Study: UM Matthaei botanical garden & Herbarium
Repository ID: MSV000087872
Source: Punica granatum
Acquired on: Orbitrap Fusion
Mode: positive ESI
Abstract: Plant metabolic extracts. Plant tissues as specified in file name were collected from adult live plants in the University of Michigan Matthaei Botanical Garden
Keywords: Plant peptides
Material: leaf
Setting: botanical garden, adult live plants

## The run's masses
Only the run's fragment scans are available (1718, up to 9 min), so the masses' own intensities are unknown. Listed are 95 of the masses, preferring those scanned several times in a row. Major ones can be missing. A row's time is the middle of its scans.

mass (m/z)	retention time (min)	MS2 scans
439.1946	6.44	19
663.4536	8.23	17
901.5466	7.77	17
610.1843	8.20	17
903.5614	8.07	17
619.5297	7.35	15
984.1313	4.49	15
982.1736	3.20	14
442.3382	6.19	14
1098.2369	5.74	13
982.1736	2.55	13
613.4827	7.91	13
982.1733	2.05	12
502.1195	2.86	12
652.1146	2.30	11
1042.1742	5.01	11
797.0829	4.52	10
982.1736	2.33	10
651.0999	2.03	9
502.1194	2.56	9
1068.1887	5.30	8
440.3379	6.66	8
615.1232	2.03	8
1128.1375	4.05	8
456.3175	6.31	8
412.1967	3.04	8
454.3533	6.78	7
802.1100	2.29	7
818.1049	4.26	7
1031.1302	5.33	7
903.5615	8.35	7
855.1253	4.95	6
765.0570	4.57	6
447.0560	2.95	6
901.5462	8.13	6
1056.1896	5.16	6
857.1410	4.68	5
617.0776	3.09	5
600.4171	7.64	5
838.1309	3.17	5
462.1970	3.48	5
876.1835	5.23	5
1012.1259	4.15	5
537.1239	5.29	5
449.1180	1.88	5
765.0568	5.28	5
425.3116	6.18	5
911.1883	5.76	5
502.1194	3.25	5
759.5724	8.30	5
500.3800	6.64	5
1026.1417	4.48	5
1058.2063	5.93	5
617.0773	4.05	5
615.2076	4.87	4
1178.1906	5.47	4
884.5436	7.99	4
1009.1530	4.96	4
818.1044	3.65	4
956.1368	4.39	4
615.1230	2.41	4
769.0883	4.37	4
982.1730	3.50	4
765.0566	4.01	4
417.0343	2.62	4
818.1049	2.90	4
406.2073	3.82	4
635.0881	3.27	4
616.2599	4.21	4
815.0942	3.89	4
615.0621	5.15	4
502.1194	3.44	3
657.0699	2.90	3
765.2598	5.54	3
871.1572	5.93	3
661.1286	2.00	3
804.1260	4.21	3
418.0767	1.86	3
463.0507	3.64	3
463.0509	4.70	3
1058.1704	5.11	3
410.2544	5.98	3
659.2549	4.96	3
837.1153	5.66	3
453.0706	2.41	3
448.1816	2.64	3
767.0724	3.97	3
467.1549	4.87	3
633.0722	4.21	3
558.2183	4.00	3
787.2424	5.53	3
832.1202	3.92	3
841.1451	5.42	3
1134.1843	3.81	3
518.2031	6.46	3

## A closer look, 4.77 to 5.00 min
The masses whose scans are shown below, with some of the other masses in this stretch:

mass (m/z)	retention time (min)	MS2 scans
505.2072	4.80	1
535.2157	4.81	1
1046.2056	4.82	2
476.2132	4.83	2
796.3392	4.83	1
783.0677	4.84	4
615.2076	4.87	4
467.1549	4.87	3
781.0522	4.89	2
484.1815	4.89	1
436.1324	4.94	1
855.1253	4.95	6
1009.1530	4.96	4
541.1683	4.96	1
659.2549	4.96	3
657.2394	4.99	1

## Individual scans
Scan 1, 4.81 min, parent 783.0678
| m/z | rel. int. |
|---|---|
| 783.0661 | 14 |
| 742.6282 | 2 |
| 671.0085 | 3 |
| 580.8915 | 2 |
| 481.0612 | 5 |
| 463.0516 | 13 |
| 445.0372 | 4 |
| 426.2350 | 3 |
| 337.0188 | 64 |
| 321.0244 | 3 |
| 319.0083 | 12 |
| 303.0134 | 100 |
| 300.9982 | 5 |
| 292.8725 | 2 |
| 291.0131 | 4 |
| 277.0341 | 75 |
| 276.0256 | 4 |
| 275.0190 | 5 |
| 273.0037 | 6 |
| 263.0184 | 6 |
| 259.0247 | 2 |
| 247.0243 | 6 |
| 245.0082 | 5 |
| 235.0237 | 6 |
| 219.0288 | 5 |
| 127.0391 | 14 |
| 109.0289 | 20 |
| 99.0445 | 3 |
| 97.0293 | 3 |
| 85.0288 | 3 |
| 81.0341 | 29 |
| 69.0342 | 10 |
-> Likely formula C34H22O22 ([M+H]+, ion C34H23O22+). Confidence 0.72. Class: Tannins.
Peak formulas, by exact mass:
783.0661 = precursor
463.0516 = C20H15O13+
337.0188 = C14H9O10+
291.0131 = C13H7O8+
277.0341 = C13H9O7+
275.0190 = C13H7O7+
263.0184 = C12H7O7+
247.0243 = C12H7O6+
235.0237 = C11H7O6+
219.0288 = C11H7O5+
109.0289 = C6H5O2+
81.0341 = C5H5O+
69.0342 = C4H5O+

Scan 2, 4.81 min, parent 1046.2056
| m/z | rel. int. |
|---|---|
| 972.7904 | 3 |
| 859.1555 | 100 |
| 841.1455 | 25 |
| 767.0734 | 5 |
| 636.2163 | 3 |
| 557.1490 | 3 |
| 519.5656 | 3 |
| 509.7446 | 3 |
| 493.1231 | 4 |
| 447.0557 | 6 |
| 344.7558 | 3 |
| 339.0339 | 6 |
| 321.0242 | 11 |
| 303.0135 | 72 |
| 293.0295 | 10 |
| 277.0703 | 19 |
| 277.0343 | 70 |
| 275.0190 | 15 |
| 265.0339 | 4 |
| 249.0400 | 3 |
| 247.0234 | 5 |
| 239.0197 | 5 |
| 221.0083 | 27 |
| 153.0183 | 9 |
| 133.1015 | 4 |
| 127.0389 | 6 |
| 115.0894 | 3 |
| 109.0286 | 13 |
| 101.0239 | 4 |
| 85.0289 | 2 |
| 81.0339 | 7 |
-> Best ion formula, uncertain: C45H44NO28+. This ion alone may not settle the call. Confidence 0.64.
Peak formulas, by exact mass:
859.1555 = C38H35O23+ (C7H9NO5 lost)
841.1455 = C38H33O22+
767.0734 = C34H23O21+
447.0557 = C20H15O12+
339.0339 = C14H11O10+
321.0242 = C14H9O9+
293.0295 = C13H9O8+
277.0703 = C14H13O6+
277.0343 = C13H9O7+
275.0190 = C13H7O7+
247.0234 = C12H7O6+
239.0197 = C10H7O7+
153.0183 = C7H5O4+
109.0286 = C6H5O2+
81.0339 = C5H5O+

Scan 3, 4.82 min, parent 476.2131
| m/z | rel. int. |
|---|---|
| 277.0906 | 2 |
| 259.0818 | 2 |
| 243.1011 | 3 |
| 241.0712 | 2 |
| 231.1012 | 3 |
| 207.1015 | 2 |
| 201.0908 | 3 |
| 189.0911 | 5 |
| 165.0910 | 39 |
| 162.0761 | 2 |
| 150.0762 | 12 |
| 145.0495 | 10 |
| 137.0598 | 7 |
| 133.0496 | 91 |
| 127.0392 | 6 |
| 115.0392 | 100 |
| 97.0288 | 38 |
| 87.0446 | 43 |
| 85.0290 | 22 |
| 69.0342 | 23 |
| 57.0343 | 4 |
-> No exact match. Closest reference: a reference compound, CC(C)=CCc1cc(OC2OC(COC3OCC(O)(CO)C3O)C(O)C(O)C2O)ccc1O ([M+NH4]+ 490.2283), shifted by -14.0157 (-CH2). Ion C21H34NO11+, neutral C21H30O11. Most simply one CH2 fewer (demethylated form or lower homolog), position undetermined. The scaffold is a hypothesis.
Peak formulas, by exact mass:
259.0818 = C11H15O7+
243.1011 = C15H15O3+
241.0712 = C11H13O6+
231.1012 = C14H15O3+
207.1015 = C12H15O3+
189.0911 = C12H13O2+
165.0910 = C10H13O2+
150.0762 = C5H12NO4+
145.0495 = C6H9O4+
133.0496 = C5H9O4+
115.0392 = C5H7O3+
97.0288 = C5H5O2+
87.0446 = C4H7O2+
85.0290 = C4H5O2+
69.0342 = C4H5O+
57.0343 = C3H5O+

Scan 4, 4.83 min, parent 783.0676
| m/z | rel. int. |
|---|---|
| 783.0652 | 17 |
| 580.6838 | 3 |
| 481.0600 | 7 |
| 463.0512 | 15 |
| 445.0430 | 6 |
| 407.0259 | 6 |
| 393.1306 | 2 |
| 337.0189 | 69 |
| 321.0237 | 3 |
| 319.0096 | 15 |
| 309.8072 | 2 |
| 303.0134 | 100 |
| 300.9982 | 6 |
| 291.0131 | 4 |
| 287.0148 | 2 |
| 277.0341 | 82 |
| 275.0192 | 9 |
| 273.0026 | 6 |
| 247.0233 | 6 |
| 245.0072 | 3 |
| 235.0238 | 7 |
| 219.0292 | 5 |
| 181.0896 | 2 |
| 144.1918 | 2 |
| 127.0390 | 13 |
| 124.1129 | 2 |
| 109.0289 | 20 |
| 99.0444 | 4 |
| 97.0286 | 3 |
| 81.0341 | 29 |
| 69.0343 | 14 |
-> Likely formula C34H22O22 ([M+H]+, ion C34H23O22+). Confidence 0.72. Class: Tannins.
Peak formulas, by exact mass:
783.0652 = precursor
463.0512 = C20H15O13+
445.0430 = C20H13O12+
407.0259 = C17H11O12+
337.0189 = C14H9O10+
291.0131 = C13H7O8+
277.0341 = C13H9O7+
275.0192 = C13H7O7+
247.0233 = C12H7O6+
235.0238 = C11H7O6+
219.0292 = C11H7O5+
109.0289 = C6H5O2+
81.0341 = C5H5O+
69.0343 = C4H5O+

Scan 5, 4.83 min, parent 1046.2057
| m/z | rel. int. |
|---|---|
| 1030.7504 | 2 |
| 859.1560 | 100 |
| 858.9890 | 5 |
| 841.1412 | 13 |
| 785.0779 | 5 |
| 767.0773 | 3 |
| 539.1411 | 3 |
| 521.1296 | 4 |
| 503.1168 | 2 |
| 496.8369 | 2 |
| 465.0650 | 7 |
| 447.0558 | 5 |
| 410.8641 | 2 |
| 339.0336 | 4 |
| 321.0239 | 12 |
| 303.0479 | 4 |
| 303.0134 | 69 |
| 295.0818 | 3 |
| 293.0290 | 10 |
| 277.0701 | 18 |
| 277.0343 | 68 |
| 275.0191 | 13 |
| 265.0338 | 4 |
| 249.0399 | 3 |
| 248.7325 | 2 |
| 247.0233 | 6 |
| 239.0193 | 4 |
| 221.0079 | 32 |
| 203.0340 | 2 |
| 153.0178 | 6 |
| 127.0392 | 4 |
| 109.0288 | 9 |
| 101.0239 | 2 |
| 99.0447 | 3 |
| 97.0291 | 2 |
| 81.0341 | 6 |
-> Best ion formula, uncertain: C45H44NO28+. This ion alone may not settle the call. Confidence 0.66.
Peak formulas, by exact mass:
859.1560 = C38H35O23+ (C7H9NO5 lost)
841.1412 = C30H35NO27+•
465.0650 = C20H17O13+
447.0558 = C20H15O12+
339.0336 = C14H11O10+
321.0239 = C14H9O9+
293.0290 = C13H9O8+
277.0701 = C14H13O6+
277.0343 = C13H9O7+
275.0191 = C13H7O7+
265.0338 = C12H9O7+
247.0233 = C12H7O6+
153.0178 = C7H5O4+
109.0288 = C6H5O2+
81.0341 = C5H5O+

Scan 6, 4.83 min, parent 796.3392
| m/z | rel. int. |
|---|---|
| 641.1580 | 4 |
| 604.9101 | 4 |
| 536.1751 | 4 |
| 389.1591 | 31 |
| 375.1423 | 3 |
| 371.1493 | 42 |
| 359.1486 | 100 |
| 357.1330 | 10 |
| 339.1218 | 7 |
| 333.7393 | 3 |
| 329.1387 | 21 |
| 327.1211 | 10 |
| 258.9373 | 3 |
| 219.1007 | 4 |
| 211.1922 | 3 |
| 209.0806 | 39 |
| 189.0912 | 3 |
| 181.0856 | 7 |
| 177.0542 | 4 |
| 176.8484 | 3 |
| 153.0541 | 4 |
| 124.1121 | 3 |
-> Likely formula C38H50O17 ([M+NH4]+, ion C38H54NO17+). Confidence 0.95.
Peak formulas, by exact mass:
389.1591 = C21H25O7+
371.1493 = C21H23O6+
359.1486 = C20H23O6+
357.1330 = C20H21O6+
339.1218 = C20H19O5+
329.1387 = C19H21O5+
219.1007 = C13H15O3+
209.0806 = C11H13O4+
181.0856 = C10H13O3+
177.0542 = C10H9O3+
153.0541 = C8H9O3+

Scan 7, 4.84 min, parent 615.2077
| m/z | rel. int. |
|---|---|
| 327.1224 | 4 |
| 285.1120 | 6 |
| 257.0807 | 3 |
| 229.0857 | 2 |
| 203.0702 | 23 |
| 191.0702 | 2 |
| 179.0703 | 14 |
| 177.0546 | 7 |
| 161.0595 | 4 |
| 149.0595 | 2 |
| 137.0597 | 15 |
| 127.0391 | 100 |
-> Best ion formula, uncertain: C31H35O13+. Confidence 0.51.
Peak formulas, by exact mass:
327.1224 = C19H19O5+
285.1120 = C17H17O4+
203.0702 = C12H11O3+
179.0703 = C10H11O3+
177.0546 = C10H9O3+
137.0597 = C8H9O2+

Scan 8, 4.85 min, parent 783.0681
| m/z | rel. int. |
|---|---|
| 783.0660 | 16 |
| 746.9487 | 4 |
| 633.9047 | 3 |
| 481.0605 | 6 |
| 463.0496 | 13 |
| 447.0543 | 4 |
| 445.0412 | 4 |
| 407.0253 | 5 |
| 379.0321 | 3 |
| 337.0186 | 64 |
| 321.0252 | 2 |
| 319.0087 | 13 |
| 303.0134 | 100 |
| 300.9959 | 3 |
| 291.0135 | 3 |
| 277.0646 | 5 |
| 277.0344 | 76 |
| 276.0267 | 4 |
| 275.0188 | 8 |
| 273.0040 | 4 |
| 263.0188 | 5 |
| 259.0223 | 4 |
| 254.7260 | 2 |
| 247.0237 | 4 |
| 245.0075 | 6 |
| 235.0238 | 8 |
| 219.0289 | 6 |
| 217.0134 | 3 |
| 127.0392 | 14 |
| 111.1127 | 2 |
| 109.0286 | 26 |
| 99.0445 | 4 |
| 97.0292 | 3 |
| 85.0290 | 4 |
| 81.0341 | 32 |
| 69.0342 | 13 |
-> Likely formula C34H22O22 ([M+H]+, ion C34H23O22+). Confidence 0.72. Class: Tannins.
Peak formulas, by exact mass:
783.0660 = precursor
463.0496 = C20H15O13+
447.0543 = C20H15O12+
445.0412 = C20H13O12+
407.0253 = C17H11O12+
337.0186 = C14H9O10+
277.0344 = C13H9O7+
275.0188 = C13H7O7+
263.0188 = C12H7O7+
247.0237 = C12H7O6+
235.0238 = C11H7O6+
219.0289 = C11H7O5+
109.0286 = C6H5O2+
85.0290 = C4H5O2+
81.0341 = C5H5O+
69.0342 = C4H5O+

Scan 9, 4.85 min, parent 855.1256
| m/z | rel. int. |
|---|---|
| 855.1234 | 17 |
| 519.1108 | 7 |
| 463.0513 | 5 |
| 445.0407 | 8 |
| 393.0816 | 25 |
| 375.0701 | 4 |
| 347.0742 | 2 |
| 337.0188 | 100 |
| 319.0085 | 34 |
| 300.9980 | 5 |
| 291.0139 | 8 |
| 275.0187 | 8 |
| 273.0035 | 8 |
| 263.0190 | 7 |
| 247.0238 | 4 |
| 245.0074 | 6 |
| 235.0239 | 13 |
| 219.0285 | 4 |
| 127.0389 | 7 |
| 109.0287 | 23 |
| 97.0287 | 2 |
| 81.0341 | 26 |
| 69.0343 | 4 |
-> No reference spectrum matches. No confident formula. Low-mass fragments fit 109.0287 C6H5O2+, 81.0341 C5H5O+.

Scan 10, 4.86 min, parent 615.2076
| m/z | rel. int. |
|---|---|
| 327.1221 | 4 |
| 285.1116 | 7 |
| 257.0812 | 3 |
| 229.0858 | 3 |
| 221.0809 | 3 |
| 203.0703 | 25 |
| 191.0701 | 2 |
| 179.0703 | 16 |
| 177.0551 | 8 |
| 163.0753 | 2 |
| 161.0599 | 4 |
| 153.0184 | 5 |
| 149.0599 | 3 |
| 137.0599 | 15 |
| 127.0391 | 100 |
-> Best ion formula, uncertain: C31H35O13+. Confidence 0.51.
Peak formulas, by exact mass:
285.1116 = C17H17O4+
203.0703 = C12H11O3+
179.0703 = C10H11O3+
177.0551 = C10H9O3+
153.0184 = C7H5O4+
137.0599 = C8H9O2+

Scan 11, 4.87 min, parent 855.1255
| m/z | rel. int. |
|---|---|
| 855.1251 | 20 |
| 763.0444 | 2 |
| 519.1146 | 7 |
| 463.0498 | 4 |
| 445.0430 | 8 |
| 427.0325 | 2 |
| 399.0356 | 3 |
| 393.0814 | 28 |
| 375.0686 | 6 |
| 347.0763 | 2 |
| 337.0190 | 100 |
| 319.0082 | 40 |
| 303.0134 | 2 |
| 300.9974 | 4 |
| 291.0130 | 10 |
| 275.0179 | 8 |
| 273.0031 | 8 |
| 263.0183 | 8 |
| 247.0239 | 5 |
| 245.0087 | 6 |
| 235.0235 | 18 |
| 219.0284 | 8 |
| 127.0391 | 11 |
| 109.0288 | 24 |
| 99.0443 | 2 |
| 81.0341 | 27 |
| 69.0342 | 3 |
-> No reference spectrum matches. No confident formula. Low-mass fragments fit 109.0288 C6H5O2+, 81.0341 C5H5O+.

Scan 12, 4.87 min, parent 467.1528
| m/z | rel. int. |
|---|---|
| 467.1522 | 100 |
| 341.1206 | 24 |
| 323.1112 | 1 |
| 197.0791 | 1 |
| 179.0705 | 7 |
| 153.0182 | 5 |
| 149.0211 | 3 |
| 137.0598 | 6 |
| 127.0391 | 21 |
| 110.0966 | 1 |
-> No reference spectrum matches. Tentative formulas, best first: C20H28NaO11+, score 0.58. Top candidate: [M+Na]+ of C20H28O11. Assuming C20H28NaO11+: peaks explained: 341.1206 C14H22NaO8+, 179.0705 C10H11O3+, 153.0182 C7H5O4+, 149.0211 C6H6NaO3+, 137.0598 C8H9O2+.

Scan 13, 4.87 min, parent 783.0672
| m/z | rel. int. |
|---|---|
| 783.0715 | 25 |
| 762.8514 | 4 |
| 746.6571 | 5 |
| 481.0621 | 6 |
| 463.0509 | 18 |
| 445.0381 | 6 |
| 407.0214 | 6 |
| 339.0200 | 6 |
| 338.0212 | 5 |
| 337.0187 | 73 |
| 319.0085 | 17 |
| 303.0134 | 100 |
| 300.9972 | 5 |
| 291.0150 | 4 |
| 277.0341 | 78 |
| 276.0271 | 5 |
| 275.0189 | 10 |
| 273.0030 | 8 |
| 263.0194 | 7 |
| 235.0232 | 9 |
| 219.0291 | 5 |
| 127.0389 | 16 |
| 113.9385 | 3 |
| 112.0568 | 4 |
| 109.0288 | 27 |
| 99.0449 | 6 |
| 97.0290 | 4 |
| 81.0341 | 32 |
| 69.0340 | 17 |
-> Likely formula C34H22O22 ([M+H]+, ion C34H23O22+). Confidence 0.72.
Peak formulas, by exact mass:
783.0715 = precursor
463.0509 = C20H15O13+
339.0200 = C10H11O13+
337.0187 = C14H9O10+
277.0341 = C13H9O7+
275.0189 = C13H7O7+
263.0194 = C12H7O7+
235.0232 = C11H7O6+
219.0291 = C11H7O5+
109.0288 = C6H5O2+
99.0449 = C5H7O2+
81.0341 = C5H5O+
69.0340 = C4H5O+

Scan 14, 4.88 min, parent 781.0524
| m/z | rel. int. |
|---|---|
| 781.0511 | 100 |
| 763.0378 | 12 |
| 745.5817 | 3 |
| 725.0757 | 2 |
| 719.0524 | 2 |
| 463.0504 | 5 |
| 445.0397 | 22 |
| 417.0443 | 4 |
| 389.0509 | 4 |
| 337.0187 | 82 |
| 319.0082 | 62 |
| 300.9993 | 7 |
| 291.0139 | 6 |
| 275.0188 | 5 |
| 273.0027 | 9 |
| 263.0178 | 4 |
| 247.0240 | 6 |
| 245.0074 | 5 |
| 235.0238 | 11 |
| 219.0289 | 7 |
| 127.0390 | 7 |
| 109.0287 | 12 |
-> Composition C34H21O22+; not identified further. Confidence 0.97. Class: Tannins.
Peak formulas, by exact mass:
781.0511 = precursor
445.0397 = C20H13O12+
417.0443 = C19H13O11+
389.0509 = C18H13O10+
337.0187 = C14H9O10+
291.0139 = C13H7O8+
275.0188 = C13H7O7+
263.0178 = C12H7O7+
247.0240 = C12H7O6+
235.0238 = C11H7O6+
219.0289 = C11H7O5+
109.0287 = C6H5O2+

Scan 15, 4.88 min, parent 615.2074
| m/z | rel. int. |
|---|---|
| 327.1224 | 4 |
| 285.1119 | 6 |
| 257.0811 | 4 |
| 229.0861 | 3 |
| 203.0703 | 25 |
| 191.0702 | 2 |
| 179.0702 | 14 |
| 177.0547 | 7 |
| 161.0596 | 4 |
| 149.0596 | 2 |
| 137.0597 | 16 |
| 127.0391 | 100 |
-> Best ion formula, uncertain: C31H35O13+. Confidence 0.51.
Peak formulas, by exact mass:
327.1224 = C19H19O5+
285.1119 = C17H17O4+
203.0703 = C12H11O3+
179.0702 = C10H11O3+
177.0547 = C10H9O3+
137.0597 = C8H9O2+

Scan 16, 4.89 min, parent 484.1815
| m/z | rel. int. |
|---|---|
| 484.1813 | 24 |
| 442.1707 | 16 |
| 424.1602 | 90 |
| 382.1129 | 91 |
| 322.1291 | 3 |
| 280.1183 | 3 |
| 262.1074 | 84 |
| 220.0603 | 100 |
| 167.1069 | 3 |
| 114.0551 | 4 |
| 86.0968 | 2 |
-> Best ion formula, uncertain: C22H30NO11+. Confidence 0.56.
Peak formulas, by exact mass:
484.1813 = precursor
442.1707 = C20H28NO10+ (C2H2O lost)
424.1602 = C20H26NO9+ (C2H4O2 lost)
382.1129 = C17H20NO9+ (C5H10O2 lost)
262.1074 = C14H16NO4+
220.0603 = C11H10NO4+

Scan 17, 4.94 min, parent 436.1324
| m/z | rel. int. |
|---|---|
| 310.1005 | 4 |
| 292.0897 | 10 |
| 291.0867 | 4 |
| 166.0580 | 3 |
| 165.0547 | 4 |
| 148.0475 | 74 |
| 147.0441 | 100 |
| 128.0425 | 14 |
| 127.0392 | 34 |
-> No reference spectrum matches. Tentative formulas, best first: C17H23N3NaO9+, score 0.27.

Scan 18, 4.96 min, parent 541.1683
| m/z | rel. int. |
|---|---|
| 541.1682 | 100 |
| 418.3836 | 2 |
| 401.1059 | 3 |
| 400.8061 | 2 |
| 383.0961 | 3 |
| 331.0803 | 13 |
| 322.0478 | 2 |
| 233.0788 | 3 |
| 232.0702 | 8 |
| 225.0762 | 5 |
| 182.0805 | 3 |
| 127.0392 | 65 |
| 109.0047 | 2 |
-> Best ion formula, uncertain: C26H30NaO11+. Confidence 0.81.
Peak formulas, by exact mass:
541.1682 = precursor
401.1059 = C15H22NaO11+ (C11H8 lost)
233.0788 = C11H14NaO4+
232.0702 = C11H13NaO4+•
225.0762 = C11H13O5+

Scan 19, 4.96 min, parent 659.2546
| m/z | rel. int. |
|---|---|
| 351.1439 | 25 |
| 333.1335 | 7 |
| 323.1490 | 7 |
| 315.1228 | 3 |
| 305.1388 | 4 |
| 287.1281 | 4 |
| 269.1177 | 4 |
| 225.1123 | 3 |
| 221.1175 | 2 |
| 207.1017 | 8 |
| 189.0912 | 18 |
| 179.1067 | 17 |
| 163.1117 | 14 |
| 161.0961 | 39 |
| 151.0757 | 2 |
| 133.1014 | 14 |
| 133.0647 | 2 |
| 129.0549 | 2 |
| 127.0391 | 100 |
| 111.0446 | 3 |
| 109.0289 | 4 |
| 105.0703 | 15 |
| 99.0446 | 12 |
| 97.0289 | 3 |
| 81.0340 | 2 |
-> Best ion formula, uncertain: C30H43O16+. Confidence 0.83.
Peak formulas, by exact mass:
351.1439 = C18H23O7+
333.1335 = C18H21O6+
323.1490 = C17H23O6+
207.1017 = C12H15O3+
189.0912 = C12H13O2+
179.1067 = C11H15O2+
163.1117 = C11H15O+
161.0961 = C11H13O+
133.1014 = C10H13+
105.0703 = C8H9+
99.0446 = C5H7O2+

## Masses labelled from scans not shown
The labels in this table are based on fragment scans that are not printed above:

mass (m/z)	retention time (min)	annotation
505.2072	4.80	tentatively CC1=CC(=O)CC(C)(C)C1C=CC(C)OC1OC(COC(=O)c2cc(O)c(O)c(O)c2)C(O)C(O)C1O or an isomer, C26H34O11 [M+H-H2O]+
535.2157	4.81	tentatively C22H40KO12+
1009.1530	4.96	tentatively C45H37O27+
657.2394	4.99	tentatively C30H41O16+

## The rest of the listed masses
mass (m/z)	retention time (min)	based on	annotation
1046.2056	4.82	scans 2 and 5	tentatively C45H44NO28+
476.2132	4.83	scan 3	probably C21H30O11 [M+NH4]+
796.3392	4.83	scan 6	probably C38H50O17 [M+NH4]+
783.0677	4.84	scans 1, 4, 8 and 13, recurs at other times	probably C34H22O22 [M+H]+ (perhaps background, or a peak's tail)
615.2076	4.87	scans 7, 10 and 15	tentatively C31H35O13+
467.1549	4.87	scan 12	not assigned
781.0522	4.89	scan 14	C34H21O22+
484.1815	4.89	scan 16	tentatively C22H30NO11+
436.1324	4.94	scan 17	not assigned
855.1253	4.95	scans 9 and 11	not assigned
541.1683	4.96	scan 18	tentatively C26H30NaO11+
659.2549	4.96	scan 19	tentatively C30H43O16+